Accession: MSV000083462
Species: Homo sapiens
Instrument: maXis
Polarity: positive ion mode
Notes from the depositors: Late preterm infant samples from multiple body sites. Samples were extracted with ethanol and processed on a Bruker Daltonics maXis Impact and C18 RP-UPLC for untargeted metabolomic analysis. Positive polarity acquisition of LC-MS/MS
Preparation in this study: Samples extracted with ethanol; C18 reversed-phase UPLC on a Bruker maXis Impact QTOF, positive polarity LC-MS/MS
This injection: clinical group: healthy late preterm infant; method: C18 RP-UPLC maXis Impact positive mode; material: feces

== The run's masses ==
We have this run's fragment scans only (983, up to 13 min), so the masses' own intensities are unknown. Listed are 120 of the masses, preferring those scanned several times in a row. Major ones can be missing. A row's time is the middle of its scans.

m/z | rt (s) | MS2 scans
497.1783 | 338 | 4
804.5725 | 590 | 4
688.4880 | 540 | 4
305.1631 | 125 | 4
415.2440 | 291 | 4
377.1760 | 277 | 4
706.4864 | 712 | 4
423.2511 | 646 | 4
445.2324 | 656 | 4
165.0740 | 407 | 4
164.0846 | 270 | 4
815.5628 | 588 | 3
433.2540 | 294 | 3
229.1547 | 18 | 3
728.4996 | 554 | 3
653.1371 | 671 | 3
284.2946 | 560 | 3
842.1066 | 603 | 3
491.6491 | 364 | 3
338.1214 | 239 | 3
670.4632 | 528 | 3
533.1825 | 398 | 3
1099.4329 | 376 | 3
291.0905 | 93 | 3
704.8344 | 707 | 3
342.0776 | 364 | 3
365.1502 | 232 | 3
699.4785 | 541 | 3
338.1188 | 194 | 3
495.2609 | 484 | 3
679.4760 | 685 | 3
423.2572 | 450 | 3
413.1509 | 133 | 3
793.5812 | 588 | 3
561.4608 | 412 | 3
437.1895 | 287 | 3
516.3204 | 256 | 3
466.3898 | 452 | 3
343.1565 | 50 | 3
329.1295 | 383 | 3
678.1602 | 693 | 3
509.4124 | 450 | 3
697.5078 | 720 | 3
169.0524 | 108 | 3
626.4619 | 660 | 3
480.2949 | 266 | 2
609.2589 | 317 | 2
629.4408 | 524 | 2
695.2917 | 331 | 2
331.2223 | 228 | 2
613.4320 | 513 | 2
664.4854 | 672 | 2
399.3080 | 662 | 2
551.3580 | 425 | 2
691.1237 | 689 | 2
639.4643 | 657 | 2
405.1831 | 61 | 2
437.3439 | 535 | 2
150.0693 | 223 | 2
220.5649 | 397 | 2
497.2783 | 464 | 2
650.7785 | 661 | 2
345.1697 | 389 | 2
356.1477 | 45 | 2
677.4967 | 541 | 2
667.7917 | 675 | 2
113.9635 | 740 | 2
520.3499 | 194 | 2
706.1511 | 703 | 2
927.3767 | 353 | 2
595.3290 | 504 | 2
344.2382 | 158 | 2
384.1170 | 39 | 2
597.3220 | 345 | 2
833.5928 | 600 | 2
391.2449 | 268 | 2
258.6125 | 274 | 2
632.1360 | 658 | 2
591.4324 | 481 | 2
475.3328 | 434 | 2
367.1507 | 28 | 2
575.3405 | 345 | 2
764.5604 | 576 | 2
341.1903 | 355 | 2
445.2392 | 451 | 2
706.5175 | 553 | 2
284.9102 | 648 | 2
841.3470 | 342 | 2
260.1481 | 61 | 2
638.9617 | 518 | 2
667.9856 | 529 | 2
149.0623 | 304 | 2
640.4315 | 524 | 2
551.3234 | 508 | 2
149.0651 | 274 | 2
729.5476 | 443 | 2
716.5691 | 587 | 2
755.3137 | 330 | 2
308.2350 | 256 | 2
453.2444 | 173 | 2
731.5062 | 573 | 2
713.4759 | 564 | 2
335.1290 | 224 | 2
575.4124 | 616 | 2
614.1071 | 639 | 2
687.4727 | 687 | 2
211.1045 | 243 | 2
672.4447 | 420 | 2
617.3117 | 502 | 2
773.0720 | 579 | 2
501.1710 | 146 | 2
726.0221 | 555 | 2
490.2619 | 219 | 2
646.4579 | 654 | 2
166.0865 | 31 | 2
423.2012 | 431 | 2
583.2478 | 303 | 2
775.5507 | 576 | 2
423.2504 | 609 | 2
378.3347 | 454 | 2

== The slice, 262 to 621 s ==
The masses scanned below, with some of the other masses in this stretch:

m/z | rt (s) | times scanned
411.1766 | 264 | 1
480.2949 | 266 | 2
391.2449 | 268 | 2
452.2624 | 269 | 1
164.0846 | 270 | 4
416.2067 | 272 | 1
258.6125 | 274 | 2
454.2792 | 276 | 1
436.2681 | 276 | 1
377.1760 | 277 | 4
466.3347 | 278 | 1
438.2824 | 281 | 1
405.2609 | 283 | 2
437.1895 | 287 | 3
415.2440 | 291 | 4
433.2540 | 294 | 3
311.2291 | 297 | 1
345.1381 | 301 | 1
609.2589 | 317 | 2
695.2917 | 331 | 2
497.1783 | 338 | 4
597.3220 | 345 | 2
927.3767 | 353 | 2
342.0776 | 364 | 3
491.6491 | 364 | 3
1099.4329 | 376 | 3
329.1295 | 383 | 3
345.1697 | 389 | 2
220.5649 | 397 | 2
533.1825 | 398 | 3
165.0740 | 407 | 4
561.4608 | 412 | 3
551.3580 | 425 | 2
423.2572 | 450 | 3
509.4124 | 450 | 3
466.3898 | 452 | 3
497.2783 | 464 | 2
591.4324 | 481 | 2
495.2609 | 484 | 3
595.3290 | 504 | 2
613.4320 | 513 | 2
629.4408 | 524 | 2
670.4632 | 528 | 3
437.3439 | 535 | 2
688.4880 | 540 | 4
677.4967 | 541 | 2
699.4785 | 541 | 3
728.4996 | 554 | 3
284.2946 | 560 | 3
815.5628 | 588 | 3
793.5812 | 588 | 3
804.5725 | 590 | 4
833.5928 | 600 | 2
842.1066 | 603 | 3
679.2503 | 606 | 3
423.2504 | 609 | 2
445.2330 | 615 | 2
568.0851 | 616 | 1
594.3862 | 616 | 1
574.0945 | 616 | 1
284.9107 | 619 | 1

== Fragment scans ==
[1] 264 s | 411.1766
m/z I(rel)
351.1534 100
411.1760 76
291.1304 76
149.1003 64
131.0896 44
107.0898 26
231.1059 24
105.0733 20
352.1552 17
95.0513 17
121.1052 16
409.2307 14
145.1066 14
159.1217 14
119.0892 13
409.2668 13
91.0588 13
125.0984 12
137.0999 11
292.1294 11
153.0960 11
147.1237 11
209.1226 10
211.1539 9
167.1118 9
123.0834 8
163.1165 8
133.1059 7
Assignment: Losses from the precursor: C2H4O2 to 351.1534. By mass alone: 147.1237 C5H15N4O+.

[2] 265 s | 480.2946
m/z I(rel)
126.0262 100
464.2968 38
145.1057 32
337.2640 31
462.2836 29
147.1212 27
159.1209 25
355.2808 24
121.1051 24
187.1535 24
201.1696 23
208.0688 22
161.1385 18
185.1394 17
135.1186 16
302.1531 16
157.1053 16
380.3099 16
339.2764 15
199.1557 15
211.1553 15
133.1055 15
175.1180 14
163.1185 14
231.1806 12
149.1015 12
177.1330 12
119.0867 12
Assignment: Best ion formula, uncertain: C26H42NO7+. This ion alone may not settle the call. Much of the strong signal is not assigned to this ion.

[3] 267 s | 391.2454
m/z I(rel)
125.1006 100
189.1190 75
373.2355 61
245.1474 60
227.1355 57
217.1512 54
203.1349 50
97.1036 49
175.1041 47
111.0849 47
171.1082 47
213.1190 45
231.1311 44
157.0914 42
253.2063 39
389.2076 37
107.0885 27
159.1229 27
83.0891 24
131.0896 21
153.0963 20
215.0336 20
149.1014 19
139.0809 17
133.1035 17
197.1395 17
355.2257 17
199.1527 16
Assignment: Best ion formula, uncertain: C21H36NaO5+. This ion alone may not settle the call. Much of the strong signal is not assigned to this ion.

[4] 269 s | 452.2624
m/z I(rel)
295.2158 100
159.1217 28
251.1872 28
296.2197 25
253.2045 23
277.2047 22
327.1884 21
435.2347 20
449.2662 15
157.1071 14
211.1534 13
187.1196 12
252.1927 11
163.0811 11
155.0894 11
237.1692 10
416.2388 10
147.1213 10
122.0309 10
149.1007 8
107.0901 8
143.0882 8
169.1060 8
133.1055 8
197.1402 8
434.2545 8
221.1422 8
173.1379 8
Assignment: Losses from the precursor: NH3 to 435.2347.

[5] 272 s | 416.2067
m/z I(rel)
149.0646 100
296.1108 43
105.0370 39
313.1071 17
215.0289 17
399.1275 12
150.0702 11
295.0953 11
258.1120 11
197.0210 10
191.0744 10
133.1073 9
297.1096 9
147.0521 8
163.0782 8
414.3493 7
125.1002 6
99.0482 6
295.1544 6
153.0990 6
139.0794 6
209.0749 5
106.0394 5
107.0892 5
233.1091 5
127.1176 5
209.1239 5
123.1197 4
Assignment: Best ion formula, uncertain: C23H30NO6+. This ion alone may not settle the call. Much of the strong signal is not assigned to this ion.

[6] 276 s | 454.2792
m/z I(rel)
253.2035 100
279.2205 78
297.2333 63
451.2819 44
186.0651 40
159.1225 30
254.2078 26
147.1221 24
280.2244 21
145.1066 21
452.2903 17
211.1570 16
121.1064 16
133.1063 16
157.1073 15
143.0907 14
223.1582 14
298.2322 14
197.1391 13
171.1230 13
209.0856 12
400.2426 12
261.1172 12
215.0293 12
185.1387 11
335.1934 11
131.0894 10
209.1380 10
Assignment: Best ion formula, uncertain: C24H40NO7+. This ion alone may not settle the call.
Peak assignments:
  209.1380 C9H21O5+

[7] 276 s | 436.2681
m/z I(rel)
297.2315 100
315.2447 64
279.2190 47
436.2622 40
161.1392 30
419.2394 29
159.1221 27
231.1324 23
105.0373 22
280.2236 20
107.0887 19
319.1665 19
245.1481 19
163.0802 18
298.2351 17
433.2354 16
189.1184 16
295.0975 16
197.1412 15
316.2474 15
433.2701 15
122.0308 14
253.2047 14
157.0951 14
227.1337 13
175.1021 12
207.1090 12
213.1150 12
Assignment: Losses from the precursor: NH3 to 419.2394. By mass alone: 161.1392 C6H17N4O+.

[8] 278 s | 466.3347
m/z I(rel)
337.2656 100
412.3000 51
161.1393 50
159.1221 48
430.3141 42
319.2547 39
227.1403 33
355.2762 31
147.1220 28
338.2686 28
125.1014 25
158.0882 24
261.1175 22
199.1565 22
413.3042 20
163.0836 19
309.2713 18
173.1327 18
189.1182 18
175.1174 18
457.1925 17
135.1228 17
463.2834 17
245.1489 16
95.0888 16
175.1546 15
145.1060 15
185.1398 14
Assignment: Losses from the precursor: 2 H2O to 430.3141, 3 H2O to 412.3000. By mass alone: 161.1393 C6H17N4O+.

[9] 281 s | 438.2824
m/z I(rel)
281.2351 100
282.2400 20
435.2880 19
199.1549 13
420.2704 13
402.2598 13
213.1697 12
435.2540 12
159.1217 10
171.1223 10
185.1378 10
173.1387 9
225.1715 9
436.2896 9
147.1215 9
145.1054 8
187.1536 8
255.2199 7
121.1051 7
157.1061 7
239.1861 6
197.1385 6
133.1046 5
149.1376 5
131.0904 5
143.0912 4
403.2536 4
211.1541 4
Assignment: Losses from the precursor: H2O to 420.2704, 2 H2O to 402.2598.

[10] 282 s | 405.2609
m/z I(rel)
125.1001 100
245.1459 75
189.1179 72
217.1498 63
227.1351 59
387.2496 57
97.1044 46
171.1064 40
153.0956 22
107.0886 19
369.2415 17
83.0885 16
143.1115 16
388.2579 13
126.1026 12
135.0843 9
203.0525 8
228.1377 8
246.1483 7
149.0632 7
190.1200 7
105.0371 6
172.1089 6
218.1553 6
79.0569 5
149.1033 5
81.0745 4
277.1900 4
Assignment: Best ion formula, uncertain: C24H37O5+. A better scan would help confirm this. Much of the strong signal is not assigned to this ion.

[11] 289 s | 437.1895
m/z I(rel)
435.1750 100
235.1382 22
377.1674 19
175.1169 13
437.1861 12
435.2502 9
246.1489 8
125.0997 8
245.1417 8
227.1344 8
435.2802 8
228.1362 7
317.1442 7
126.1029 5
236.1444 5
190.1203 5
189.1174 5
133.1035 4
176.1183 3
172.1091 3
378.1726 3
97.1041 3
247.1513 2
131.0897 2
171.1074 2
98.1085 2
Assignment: Ranked ion formulas (unconfirmed): C25H29N2O3S+ 0.10. Losses from the precursor: C2H4O2 to 377.1674.

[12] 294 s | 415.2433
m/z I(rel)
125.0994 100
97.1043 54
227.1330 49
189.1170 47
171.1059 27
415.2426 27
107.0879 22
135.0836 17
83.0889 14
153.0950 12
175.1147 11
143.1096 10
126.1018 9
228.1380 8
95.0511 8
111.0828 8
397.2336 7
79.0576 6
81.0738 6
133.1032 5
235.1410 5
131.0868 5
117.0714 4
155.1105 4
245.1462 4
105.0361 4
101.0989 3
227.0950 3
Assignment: Best ion formula, uncertain: C23H36NaO5+. This ion alone may not settle the call. Much of the strong signal is not assigned to this ion.

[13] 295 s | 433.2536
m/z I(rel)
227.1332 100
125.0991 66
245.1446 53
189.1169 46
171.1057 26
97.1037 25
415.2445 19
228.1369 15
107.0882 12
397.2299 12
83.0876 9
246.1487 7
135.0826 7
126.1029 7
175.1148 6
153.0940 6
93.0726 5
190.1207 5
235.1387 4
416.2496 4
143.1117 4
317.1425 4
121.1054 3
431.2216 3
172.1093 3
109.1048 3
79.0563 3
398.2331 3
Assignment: Losses from the precursor: H2O to 415.2445, 2 H2O to 397.2299.

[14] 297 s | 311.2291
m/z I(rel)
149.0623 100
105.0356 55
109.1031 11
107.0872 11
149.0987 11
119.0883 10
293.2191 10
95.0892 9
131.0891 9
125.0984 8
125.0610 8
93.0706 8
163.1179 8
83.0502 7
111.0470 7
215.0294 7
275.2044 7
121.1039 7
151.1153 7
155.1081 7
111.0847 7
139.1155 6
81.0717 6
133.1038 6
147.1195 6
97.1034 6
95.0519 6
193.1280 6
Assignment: By mass alone: 109.1031 C8H13+, 107.0872 C8H11+, 93.0706 C7H9+, 81.0717 C6H9+.

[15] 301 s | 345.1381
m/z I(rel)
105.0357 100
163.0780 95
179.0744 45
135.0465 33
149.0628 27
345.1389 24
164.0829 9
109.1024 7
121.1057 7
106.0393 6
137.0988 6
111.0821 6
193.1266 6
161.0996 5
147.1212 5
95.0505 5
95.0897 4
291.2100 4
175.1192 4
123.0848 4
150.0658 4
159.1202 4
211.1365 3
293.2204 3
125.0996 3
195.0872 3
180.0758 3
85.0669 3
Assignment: Ranked ion formulas (unconfirmed): C17H21N4O2S+ 0.49. By mass alone: 111.0821 C7H11O+, 109.1024 C8H13+.

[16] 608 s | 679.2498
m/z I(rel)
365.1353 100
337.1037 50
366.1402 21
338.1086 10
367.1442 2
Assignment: Ranked ion formulas (unconfirmed): C29H43O18+ 0.10.

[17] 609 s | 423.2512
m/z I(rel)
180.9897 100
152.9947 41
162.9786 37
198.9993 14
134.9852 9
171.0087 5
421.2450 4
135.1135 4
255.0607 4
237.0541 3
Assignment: Likely formula C20H39O7P ([M+H]+, ion C20H40O7P+). A better scan would help confirm this.
Peak assignments:
  198.9993 C4H8O7P+
  180.9897 C4H6O6P+
  162.9786 C4H4O5P+
  152.9947 C3H6O5P+
  134.9852 C3H4O4P+
Structure candidates for C20H39O7P [M+H]+, most likely first:
  dibutyl 2-dibutoxyphosphorylbutanedioate, CCCCOC(=O)CC(C(=O)OCCCC)P(=O)(OCCCC)OCCCC, p=30%
  (1,4-dioctoxy-1,4-dioxobutan-2-yl)phosphonic acid, CCCCCCCCOC(=O)CC(C(=O)OCCCCCCCC)P(=O)(O)O, p=11%
  something else, p=59%

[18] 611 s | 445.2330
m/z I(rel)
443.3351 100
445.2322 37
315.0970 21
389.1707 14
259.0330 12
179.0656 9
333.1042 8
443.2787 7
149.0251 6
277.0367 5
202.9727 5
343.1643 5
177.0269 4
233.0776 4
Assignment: Best ion formula, uncertain: C20H39NaO7P+.

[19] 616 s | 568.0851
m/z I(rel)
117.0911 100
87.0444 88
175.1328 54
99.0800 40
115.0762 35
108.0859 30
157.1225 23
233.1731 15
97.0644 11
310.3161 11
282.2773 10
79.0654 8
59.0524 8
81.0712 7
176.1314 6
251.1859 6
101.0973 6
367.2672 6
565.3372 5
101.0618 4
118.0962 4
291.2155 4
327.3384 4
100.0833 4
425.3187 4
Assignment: By mass alone: 87.0444 C4H7O2+, 81.0712 C6H9+.

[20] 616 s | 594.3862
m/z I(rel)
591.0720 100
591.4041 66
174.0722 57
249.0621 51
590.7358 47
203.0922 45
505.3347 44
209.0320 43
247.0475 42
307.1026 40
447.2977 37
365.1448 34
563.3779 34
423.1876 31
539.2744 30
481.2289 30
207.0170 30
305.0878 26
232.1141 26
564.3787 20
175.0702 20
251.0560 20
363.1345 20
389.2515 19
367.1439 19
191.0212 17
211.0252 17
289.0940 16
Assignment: Losses from the precursor: CH2O to 564.3787.

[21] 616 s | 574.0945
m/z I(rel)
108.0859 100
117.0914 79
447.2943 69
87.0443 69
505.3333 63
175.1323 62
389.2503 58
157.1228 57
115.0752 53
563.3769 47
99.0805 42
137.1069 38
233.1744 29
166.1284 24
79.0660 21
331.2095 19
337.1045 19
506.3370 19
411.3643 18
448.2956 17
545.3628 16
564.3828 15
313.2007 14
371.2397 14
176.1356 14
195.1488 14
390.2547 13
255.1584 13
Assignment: By mass alone: 87.0443 C4H7O2+.

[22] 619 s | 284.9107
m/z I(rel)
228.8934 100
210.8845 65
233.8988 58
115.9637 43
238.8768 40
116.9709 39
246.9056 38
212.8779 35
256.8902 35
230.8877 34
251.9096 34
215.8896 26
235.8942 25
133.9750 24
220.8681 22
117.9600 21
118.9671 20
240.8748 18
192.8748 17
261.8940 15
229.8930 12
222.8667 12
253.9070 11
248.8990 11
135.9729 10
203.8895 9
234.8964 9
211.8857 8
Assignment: Likely inorganic or metal-containing ion.

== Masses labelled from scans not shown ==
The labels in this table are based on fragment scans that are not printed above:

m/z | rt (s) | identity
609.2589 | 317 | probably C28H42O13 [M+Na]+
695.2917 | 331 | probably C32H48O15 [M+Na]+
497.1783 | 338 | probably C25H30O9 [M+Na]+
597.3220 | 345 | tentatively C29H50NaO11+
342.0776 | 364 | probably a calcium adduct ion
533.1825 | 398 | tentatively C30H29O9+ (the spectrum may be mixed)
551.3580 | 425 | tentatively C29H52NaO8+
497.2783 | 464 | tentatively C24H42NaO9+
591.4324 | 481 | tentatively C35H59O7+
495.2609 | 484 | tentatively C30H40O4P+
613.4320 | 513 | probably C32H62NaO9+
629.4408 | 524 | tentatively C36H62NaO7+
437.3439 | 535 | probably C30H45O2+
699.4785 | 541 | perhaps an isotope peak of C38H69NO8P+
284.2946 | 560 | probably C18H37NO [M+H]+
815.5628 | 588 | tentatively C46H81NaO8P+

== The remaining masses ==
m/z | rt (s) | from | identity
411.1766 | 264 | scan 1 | not assigned
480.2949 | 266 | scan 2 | tentatively C26H42NO7+ (the spectrum may be mixed)
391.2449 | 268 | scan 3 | tentatively C21H36NaO5+ (the spectrum may be mixed)
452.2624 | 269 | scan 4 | not assigned
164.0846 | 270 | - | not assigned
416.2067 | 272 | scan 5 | tentatively C23H30NO6+ (the spectrum may be mixed)
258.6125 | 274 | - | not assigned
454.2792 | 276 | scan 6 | tentatively C24H40NO7+
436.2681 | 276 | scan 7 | not assigned
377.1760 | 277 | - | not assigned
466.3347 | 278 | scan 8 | not assigned
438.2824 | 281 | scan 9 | not assigned
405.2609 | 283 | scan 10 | tentatively C24H37O5+ (the spectrum may be mixed)
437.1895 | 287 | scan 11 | not assigned
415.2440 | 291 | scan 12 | tentatively C23H36NaO5+ (the spectrum may be mixed)
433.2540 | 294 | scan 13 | not assigned
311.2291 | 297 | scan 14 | not assigned
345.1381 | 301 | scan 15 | not assigned
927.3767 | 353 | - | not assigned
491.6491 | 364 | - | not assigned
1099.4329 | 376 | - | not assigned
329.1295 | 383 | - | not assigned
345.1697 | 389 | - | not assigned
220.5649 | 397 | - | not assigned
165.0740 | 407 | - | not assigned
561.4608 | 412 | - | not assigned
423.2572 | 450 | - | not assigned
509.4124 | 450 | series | probably a PEG-type polymer or detergent, one of a series with steps of C2H4O
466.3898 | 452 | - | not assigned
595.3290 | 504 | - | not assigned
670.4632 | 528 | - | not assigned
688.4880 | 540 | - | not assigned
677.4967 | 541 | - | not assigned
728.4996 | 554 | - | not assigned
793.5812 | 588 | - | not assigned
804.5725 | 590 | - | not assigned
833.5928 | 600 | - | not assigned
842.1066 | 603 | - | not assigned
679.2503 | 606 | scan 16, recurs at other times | not assigned (perhaps background, or a peak's tail)
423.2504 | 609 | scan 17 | probably C20H39O7P [M+H]+
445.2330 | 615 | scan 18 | tentatively C20H39NaO7P+
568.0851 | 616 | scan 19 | not assigned
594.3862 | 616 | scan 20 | not assigned
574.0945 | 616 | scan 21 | not assigned
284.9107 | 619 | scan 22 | probably an inorganic or metal-containing ion